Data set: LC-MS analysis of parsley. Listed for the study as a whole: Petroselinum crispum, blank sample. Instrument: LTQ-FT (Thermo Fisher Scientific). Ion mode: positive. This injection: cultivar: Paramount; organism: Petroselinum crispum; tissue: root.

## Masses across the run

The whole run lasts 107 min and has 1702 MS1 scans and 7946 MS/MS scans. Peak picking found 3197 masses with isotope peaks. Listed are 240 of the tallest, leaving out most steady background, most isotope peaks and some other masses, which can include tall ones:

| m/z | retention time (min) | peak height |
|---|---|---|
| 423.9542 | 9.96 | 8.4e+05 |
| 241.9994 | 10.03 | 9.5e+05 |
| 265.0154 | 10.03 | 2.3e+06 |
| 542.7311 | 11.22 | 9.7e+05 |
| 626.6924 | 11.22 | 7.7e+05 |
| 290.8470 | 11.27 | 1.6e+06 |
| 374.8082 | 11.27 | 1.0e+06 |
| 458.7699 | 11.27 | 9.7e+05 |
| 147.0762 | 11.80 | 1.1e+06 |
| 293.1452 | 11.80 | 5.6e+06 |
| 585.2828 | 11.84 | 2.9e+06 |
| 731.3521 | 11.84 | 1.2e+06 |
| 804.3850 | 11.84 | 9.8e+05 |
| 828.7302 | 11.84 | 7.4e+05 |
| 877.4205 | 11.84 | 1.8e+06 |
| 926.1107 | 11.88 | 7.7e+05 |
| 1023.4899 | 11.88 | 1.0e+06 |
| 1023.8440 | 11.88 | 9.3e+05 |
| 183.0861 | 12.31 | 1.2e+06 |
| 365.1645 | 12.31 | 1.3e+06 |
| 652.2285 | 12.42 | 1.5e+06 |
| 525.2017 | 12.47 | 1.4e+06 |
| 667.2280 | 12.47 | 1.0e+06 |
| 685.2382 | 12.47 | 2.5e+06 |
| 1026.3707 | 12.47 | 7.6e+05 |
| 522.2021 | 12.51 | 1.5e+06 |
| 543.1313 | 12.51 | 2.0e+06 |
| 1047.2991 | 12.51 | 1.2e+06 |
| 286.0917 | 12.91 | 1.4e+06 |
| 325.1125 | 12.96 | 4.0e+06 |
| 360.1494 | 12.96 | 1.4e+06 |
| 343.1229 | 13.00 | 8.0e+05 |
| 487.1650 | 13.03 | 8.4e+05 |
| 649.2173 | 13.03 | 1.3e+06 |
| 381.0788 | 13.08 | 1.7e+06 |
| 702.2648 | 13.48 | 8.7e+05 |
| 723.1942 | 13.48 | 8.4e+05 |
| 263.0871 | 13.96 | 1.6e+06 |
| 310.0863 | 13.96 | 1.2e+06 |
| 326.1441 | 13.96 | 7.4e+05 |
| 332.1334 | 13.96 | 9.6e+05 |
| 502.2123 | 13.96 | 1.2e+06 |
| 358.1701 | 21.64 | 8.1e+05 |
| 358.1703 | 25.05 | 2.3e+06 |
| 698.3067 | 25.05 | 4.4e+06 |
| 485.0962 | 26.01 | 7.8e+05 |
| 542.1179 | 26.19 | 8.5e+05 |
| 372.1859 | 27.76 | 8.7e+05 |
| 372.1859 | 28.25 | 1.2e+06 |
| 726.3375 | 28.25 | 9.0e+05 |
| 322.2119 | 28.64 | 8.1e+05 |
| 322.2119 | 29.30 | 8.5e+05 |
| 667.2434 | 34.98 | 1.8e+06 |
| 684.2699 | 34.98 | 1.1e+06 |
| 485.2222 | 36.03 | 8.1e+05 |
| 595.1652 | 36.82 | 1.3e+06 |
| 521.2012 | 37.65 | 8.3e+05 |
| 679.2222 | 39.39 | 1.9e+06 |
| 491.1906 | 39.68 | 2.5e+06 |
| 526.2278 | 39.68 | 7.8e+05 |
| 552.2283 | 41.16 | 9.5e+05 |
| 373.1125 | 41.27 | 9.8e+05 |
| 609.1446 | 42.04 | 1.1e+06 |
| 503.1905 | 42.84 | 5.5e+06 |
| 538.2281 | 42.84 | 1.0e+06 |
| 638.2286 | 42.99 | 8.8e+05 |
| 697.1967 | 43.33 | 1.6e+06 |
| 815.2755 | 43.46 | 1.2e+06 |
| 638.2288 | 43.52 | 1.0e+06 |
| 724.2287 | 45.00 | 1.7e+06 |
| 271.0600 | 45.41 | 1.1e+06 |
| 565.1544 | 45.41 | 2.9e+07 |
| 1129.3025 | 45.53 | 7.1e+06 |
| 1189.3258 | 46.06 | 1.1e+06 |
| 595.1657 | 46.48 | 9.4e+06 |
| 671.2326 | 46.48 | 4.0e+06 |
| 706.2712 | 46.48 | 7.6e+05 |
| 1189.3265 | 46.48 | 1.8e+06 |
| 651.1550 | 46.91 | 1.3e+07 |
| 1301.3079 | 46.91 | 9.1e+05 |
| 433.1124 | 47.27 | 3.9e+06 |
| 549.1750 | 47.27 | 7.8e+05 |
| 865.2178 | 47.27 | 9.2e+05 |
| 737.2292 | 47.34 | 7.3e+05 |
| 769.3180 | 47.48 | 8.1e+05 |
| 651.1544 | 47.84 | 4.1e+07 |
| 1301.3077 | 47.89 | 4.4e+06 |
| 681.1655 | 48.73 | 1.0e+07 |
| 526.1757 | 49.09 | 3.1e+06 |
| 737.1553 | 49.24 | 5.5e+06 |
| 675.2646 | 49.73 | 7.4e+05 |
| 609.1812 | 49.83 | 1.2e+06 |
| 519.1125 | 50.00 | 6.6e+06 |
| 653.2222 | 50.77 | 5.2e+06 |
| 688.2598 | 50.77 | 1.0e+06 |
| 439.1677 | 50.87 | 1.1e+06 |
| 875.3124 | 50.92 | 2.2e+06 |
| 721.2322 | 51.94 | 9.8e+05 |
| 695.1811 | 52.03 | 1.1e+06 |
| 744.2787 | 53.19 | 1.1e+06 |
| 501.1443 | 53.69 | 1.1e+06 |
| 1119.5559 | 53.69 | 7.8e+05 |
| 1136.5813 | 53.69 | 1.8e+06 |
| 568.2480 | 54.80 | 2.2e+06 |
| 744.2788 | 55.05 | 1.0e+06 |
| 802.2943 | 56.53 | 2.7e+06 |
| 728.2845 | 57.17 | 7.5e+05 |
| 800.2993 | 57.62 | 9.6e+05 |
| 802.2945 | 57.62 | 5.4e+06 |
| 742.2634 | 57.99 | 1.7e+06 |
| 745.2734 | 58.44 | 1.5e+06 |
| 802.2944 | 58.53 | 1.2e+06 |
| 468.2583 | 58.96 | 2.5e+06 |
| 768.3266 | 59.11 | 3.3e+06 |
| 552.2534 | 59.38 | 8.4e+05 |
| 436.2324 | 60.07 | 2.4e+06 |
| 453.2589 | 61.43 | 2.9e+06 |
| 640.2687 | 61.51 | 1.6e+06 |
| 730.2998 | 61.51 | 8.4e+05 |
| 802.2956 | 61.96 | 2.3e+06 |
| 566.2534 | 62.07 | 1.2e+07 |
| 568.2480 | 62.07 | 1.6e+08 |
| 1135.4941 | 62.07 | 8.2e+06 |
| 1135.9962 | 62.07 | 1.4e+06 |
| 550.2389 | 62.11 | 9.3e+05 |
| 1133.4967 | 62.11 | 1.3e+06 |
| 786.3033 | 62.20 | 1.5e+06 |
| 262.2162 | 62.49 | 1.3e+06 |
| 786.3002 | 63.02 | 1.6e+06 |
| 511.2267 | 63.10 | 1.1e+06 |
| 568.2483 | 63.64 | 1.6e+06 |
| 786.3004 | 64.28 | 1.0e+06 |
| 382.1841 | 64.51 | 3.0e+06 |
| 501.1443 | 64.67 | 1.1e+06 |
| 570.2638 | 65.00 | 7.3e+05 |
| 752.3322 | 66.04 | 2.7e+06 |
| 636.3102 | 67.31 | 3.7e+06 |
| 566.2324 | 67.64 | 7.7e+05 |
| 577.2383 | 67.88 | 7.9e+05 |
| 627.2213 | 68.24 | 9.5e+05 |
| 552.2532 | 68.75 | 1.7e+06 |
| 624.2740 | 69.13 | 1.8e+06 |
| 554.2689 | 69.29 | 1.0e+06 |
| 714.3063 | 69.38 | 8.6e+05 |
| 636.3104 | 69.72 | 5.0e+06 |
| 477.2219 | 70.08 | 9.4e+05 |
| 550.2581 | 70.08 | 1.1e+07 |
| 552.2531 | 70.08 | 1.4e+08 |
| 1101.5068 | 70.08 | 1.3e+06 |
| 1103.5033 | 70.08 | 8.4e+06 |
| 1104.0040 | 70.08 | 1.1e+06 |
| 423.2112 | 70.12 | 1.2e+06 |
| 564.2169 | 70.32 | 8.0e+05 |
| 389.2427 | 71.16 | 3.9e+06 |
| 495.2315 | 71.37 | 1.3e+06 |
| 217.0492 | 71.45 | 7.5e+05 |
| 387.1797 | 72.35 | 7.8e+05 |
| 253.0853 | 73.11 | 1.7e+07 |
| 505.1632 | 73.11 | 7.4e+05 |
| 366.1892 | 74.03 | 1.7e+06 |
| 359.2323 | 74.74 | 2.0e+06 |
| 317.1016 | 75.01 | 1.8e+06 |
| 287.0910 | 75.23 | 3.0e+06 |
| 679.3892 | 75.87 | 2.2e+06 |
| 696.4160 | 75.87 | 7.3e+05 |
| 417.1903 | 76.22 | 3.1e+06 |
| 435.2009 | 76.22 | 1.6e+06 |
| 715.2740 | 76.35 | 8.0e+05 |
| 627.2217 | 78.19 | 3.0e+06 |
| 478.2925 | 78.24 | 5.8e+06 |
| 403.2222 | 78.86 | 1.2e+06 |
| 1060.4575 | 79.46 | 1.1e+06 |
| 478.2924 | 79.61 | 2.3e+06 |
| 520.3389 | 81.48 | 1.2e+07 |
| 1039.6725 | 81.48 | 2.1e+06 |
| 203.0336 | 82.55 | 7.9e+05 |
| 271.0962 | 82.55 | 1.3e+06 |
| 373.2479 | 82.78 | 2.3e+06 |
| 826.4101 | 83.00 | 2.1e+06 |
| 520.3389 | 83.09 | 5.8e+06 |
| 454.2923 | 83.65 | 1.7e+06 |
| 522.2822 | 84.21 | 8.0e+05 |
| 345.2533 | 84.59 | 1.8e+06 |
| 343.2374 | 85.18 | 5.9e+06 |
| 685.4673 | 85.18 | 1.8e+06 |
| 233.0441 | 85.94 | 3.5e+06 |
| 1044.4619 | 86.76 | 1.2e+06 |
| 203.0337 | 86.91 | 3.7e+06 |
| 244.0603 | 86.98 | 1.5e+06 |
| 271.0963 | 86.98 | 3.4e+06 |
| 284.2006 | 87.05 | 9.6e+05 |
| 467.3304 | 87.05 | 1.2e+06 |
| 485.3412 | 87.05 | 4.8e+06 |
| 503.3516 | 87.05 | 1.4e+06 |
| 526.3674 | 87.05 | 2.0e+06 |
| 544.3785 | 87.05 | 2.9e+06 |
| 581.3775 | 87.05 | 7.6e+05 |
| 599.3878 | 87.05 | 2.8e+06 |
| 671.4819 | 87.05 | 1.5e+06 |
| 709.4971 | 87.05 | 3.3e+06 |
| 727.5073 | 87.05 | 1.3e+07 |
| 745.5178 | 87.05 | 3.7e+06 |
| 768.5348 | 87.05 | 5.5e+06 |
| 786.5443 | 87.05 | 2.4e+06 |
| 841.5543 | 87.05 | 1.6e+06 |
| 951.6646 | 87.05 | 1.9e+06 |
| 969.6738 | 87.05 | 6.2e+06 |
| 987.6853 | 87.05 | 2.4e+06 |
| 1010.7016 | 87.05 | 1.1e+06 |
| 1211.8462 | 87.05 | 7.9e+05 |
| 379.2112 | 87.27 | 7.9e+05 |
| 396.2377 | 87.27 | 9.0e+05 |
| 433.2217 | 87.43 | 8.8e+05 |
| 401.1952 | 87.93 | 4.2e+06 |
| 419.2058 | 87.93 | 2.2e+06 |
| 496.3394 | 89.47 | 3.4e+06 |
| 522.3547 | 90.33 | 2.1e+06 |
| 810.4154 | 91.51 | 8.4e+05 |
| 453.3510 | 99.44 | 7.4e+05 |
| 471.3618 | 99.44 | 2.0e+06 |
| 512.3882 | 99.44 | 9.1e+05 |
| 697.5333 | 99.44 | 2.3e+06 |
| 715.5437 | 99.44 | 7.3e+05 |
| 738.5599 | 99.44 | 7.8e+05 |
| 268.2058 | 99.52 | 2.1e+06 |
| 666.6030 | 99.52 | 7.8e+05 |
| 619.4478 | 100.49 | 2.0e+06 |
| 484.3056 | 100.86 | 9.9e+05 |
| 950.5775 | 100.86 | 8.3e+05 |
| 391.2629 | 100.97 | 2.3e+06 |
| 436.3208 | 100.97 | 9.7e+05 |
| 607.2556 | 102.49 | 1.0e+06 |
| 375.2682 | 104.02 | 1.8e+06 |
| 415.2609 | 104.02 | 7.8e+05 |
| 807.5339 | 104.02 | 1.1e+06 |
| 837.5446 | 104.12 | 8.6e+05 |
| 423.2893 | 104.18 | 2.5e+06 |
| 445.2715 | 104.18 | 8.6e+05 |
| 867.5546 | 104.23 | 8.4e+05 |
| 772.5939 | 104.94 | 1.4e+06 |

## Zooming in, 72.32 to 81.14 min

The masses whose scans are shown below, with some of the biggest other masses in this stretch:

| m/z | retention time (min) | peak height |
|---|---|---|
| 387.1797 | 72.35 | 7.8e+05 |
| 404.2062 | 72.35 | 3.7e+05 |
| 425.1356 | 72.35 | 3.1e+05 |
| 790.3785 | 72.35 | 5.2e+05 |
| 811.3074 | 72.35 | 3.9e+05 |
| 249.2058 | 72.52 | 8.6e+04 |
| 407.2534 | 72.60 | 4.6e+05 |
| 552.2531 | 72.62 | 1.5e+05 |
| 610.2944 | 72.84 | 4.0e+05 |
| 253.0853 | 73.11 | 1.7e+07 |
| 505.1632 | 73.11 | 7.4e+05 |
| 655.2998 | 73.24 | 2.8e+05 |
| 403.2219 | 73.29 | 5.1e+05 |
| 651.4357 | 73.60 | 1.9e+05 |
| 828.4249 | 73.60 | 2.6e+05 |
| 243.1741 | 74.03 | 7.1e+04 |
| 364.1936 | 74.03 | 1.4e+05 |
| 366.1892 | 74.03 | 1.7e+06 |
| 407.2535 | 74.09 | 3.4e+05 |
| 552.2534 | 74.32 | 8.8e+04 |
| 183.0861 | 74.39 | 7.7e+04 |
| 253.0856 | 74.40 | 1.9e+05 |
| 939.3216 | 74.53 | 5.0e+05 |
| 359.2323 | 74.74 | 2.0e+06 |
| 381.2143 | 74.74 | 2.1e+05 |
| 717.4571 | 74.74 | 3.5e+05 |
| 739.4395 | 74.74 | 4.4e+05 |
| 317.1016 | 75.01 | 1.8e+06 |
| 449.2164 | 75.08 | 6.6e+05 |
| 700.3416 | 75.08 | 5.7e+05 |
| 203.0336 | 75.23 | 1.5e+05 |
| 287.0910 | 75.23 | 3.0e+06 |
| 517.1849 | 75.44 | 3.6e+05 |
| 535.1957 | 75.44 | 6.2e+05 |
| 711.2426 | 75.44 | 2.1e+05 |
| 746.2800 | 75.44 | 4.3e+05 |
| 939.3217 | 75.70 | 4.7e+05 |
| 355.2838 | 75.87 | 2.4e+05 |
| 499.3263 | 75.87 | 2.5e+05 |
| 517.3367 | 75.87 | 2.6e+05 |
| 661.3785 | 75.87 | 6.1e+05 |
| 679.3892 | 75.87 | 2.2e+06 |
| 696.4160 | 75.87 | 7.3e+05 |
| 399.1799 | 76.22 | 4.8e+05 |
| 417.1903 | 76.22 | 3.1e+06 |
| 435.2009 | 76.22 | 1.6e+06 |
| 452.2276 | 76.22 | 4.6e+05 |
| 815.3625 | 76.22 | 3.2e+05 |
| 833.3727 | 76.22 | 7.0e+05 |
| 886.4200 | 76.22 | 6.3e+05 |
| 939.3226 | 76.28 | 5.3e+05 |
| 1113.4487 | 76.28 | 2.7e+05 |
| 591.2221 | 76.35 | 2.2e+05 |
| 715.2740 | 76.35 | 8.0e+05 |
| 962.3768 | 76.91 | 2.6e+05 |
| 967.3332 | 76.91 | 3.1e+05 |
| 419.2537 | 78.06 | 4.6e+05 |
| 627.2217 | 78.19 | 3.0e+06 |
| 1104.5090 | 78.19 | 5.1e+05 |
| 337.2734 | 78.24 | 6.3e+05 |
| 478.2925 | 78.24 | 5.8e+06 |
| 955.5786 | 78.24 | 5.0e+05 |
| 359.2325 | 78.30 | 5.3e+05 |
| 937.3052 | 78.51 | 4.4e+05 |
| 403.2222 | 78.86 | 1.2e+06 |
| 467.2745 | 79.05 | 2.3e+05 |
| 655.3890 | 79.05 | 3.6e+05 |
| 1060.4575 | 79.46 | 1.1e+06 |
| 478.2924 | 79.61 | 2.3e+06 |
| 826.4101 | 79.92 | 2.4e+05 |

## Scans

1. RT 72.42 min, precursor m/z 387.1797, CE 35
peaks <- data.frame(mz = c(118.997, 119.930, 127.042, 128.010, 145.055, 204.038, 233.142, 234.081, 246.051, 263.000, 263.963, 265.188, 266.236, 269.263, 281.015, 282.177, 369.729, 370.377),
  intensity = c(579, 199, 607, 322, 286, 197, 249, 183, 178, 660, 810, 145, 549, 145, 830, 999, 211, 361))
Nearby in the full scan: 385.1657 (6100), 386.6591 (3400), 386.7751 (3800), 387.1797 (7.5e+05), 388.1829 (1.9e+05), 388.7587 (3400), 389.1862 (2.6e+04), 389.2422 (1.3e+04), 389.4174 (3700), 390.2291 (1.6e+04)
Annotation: Tentative composition C22H27O6+. Much of the strong signal is not assigned to this ion.

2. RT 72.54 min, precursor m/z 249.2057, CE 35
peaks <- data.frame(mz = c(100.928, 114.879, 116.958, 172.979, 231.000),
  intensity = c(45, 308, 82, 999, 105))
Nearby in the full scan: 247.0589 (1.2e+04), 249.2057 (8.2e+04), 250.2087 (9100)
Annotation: Likely inorganic or metal-containing ion. This scan alone may not settle the call. Estimated probability 0.78.

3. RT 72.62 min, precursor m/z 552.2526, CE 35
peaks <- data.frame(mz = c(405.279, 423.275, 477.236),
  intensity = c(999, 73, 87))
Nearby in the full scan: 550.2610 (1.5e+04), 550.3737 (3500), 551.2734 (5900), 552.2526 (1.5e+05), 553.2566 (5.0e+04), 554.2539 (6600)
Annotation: Tentative formulas, best first: C30H38N3O5S+ 0.28. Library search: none.

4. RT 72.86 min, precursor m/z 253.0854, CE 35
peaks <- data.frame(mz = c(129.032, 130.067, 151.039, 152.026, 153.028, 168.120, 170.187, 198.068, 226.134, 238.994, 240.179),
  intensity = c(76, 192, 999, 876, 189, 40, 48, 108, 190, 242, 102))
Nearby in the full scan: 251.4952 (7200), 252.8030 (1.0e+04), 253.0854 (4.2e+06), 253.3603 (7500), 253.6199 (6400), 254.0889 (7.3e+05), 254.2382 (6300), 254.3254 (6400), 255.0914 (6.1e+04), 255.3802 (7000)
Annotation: Tentative composition C16H13O3+. Estimated probability 0.54.
Fragment ions: 198.068: C13H10O2+• | 151.039: C8H7O3+ (C8H6 lost)

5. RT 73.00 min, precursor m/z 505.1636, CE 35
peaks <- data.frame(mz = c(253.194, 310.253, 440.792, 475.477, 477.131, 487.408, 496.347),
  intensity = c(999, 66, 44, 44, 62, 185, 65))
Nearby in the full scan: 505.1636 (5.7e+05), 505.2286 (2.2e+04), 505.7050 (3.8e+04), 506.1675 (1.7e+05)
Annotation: Tentative formulas, best first: C24H29N2O8S+ 0.09. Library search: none.

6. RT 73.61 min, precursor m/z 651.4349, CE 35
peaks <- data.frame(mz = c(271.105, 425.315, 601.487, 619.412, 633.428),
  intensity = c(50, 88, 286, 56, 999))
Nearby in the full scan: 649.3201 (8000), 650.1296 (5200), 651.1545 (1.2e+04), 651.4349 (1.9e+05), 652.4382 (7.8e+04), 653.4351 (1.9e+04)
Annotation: Tentative formulas, best first: C39H59N2O6+ 0.25. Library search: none.

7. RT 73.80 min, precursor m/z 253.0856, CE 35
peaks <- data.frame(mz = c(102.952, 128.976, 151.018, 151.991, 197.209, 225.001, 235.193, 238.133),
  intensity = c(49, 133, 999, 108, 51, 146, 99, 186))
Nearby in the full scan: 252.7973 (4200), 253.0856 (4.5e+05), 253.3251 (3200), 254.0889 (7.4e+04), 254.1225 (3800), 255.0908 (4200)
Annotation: Tentative formulas, best first: C16H13O3+ 0.31. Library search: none.

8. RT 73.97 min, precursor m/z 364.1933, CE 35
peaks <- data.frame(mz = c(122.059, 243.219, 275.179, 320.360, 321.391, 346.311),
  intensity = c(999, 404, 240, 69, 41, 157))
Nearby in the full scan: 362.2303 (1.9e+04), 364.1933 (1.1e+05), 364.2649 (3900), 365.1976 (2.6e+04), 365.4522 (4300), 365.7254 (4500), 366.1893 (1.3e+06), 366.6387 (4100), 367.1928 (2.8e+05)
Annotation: Tentative formulas, best first: C20H30NO3S+ 0.15. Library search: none.

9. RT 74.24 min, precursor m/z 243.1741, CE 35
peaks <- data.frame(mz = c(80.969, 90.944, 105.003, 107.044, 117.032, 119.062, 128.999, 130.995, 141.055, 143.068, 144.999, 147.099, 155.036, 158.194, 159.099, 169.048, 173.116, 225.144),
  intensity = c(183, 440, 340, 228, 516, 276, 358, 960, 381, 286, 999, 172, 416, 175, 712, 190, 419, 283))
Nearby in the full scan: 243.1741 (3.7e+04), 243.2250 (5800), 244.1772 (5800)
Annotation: No formula scored well. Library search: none.

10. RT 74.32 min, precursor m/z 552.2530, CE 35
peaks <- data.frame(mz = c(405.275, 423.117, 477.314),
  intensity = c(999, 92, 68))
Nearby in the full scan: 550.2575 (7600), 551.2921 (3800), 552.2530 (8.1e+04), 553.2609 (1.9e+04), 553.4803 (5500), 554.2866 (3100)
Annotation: No formula scored well. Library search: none.

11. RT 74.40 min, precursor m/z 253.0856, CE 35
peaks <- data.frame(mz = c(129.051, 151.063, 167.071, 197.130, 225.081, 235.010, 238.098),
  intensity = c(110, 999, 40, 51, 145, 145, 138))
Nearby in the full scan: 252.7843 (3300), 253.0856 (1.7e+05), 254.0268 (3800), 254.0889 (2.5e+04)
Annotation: Tentative composition C16H13O3+. This scan alone may not settle the call. Much of the strong signal is not assigned to this ion.

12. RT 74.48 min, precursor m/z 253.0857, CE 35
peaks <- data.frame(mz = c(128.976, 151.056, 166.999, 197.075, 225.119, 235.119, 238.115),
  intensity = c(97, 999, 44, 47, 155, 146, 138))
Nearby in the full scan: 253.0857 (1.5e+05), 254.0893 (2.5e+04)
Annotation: Tentative composition C16H13O3+. This scan alone may not settle the call. Much of the strong signal is not assigned to this ion.

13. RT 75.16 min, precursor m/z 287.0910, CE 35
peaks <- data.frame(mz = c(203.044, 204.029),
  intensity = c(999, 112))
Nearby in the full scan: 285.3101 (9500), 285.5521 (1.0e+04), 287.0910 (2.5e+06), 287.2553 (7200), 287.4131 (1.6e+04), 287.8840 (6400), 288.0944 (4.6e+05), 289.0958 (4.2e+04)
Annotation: Tentative composition C16H15O5+. This scan alone may not settle the call. Much of the strong signal is not assigned to this ion.

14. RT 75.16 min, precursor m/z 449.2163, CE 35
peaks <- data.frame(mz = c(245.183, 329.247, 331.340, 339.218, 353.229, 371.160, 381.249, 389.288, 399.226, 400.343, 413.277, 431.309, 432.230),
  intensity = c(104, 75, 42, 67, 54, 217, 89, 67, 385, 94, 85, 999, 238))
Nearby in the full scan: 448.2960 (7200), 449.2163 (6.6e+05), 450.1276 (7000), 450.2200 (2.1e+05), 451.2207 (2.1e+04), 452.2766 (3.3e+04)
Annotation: Tentative composition C24H33O8+. Much of the strong signal is not assigned to this ion.

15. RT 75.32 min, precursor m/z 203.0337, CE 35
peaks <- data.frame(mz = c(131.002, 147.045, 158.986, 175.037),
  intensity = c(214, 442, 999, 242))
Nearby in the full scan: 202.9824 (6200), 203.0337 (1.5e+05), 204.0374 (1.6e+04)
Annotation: Tentative composition C11H7O4+. Much of the strong signal is not assigned to this ion.

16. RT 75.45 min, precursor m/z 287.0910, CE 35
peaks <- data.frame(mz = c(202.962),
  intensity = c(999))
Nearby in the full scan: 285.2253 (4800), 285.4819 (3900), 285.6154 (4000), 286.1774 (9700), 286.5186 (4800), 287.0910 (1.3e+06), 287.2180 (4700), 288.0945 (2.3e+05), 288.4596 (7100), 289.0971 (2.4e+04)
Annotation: Tentative composition C16H15O5+. This scan alone may not settle the call. Much of the strong signal is not assigned to this ion.

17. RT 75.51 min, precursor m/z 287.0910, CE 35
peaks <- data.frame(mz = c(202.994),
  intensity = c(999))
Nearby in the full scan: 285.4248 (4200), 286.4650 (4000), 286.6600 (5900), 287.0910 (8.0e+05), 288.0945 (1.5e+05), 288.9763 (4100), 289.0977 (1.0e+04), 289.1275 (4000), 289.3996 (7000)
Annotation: Tentative composition C16H15O5+. This scan alone may not settle the call. Much of the strong signal is not assigned to this ion.

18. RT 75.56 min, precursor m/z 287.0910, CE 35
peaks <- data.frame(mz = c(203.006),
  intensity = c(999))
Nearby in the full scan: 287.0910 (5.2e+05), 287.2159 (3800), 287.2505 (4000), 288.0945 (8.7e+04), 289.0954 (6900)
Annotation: Tentative composition C16H15O5+. This scan alone may not settle the call. Much of the strong signal is not assigned to this ion.

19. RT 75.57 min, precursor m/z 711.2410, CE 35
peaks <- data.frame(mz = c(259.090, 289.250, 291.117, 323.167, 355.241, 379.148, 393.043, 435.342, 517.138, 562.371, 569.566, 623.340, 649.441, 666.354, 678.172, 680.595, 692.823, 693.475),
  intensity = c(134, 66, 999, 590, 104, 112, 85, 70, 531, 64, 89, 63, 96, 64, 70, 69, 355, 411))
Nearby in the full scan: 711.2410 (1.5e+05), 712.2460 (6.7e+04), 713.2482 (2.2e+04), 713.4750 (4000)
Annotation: Tentative formulas, best first: C26H44N2NaO19+ 0.11. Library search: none.

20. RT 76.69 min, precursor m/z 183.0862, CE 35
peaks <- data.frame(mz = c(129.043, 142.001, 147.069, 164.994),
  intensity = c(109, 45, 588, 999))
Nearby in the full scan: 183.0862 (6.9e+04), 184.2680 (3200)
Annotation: Tentative composition C6H15O6+. Much of the strong signal is not assigned to this ion.

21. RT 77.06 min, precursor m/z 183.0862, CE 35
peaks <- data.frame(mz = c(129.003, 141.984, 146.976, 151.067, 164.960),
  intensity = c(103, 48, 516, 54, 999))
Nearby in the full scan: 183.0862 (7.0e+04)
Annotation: Tentative composition C6H15O6+. Much of the strong signal is not assigned to this ion.

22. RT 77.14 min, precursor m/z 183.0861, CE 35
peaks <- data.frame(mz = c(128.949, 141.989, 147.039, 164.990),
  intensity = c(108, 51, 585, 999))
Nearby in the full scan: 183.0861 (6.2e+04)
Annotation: Tentative composition C6H15O6+. This scan alone may not settle the call. Much of the strong signal is not assigned to this ion.

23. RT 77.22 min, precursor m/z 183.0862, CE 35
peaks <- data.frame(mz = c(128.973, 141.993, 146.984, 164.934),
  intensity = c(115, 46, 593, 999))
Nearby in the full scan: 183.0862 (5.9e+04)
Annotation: Tentative composition C6H15O6+. Much of the strong signal is not assigned to this ion.

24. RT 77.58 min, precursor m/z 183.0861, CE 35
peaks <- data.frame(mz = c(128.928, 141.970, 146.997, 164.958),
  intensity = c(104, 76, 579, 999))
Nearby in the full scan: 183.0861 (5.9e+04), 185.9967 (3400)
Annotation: Tentative composition C6H15O6+. Much of the strong signal is not assigned to this ion.

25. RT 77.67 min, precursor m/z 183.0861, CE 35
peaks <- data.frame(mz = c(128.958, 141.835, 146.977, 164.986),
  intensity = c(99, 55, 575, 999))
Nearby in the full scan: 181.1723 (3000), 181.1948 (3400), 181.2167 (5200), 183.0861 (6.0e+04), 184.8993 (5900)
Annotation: Tentative composition C6H15O6+. This scan alone may not settle the call. Much of the strong signal is not assigned to this ion.

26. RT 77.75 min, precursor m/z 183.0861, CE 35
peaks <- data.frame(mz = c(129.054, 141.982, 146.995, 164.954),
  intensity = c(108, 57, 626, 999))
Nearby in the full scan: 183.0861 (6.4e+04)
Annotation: Tentative composition C6H15O6+. Much of the strong signal is not assigned to this ion.

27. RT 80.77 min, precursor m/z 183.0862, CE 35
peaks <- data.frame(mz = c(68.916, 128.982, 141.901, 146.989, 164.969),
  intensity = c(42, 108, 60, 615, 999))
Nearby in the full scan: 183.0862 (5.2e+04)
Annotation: Tentative composition C6H15O6+. Much of the strong signal is not assigned to this ion.

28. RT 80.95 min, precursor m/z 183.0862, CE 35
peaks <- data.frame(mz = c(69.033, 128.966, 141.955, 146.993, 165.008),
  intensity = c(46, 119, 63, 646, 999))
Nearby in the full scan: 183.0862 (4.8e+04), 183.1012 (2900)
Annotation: Tentative composition C6H15O6+. This scan alone may not settle the call. Much of the strong signal is not assigned to this ion.

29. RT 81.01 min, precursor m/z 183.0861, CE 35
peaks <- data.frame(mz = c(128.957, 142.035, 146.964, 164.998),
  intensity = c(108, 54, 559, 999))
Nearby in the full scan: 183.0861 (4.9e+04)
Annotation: Tentative composition C6H15O6+. Much of the strong signal is not assigned to this ion.

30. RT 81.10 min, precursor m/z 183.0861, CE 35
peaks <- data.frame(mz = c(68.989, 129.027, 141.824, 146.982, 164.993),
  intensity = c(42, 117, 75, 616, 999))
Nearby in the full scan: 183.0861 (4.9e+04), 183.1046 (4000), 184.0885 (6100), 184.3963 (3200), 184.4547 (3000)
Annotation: Tentative composition C6H15O6+. This scan alone may not settle the call. Much of the strong signal is not assigned to this ion.

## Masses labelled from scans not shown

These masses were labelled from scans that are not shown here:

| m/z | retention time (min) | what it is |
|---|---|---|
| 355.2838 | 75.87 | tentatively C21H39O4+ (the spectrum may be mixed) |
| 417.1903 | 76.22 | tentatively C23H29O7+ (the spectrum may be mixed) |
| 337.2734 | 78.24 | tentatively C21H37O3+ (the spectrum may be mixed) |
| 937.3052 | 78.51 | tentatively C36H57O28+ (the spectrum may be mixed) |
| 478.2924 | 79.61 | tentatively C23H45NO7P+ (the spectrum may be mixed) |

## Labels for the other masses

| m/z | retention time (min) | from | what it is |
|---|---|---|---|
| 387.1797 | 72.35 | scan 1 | tentatively C22H27O6+ (the spectrum may be mixed), which with 404.2062, 425.1356, 790.3785 and 811.3074 fits [M+H]+ of C22H26O6 |
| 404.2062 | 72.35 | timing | probably [M+NH4]+ of the molecule that gives 387.1797 (tentatively C22H26O6) |
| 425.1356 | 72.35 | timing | probably [M+K]+ of the molecule that gives 387.1797 (tentatively C22H26O6) |
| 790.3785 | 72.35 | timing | probably [2M+NH4]+ of the molecule that gives 387.1797 (tentatively C22H26O6) |
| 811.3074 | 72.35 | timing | probably [2M+K]+ of the molecule that gives 387.1797 (tentatively C22H26O6) |
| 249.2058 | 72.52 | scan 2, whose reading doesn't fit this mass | unassigned |
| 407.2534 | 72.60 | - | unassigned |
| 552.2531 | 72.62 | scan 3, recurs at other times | unassigned (perhaps background, or a peak's tail) |
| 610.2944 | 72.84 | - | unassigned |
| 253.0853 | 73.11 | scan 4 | tentatively C16H13O3+ |
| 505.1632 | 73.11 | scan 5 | unassigned |
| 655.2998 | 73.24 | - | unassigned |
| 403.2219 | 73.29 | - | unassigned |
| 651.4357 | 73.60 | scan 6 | unassigned |
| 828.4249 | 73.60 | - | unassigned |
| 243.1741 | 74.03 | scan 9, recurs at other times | unassigned (perhaps background, or a peak's tail) |
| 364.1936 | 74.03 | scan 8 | unassigned |
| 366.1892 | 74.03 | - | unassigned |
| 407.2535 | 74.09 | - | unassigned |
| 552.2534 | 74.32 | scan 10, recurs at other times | unassigned (perhaps background, or a peak's tail) |
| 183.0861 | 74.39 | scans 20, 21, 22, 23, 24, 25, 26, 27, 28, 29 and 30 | tentatively C6H15O6+ (the spectrum may be mixed) |
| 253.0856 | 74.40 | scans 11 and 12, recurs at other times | tentatively C16H13O3+ (the spectrum may be mixed) (perhaps background, or a peak's tail) |
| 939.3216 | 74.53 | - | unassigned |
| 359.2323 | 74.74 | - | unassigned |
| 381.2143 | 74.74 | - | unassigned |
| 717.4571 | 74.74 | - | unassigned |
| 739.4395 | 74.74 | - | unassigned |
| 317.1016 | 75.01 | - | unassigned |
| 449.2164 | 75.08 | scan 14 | tentatively C24H33O8+ (the spectrum may be mixed) |
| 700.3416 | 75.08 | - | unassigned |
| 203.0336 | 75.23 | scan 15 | tentatively C11H7O4+ (the spectrum may be mixed) |
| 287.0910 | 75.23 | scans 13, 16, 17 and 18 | tentatively C16H15O5+ (the spectrum may be mixed) |
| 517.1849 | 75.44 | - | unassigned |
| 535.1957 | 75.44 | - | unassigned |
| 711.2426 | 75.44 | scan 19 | unassigned |
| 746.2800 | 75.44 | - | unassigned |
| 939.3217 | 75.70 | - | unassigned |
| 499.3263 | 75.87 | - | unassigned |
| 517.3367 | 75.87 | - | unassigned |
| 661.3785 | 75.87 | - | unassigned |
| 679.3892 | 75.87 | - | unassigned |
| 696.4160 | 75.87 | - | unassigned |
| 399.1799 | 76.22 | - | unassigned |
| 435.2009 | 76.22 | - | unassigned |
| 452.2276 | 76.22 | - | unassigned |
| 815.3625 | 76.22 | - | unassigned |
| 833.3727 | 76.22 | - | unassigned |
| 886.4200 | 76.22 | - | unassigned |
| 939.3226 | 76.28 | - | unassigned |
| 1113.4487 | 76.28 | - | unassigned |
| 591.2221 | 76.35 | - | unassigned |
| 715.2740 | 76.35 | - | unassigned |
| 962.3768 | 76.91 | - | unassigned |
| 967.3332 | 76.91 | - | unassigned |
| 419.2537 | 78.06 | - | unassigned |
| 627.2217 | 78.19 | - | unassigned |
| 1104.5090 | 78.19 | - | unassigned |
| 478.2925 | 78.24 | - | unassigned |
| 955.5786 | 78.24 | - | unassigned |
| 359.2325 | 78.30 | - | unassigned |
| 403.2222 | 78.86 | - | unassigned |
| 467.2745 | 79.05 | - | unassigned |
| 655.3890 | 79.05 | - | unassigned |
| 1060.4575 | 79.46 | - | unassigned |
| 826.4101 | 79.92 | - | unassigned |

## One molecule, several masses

- At 72.35 min, 5 masses probably come from one molecule, C22H26O6: 387.1797 [M+H]+, 404.2062 [M+NH4]+, 425.1356 [M+K]+, 790.3785 [2M+NH4]+ and 811.3074 [2M+K]+.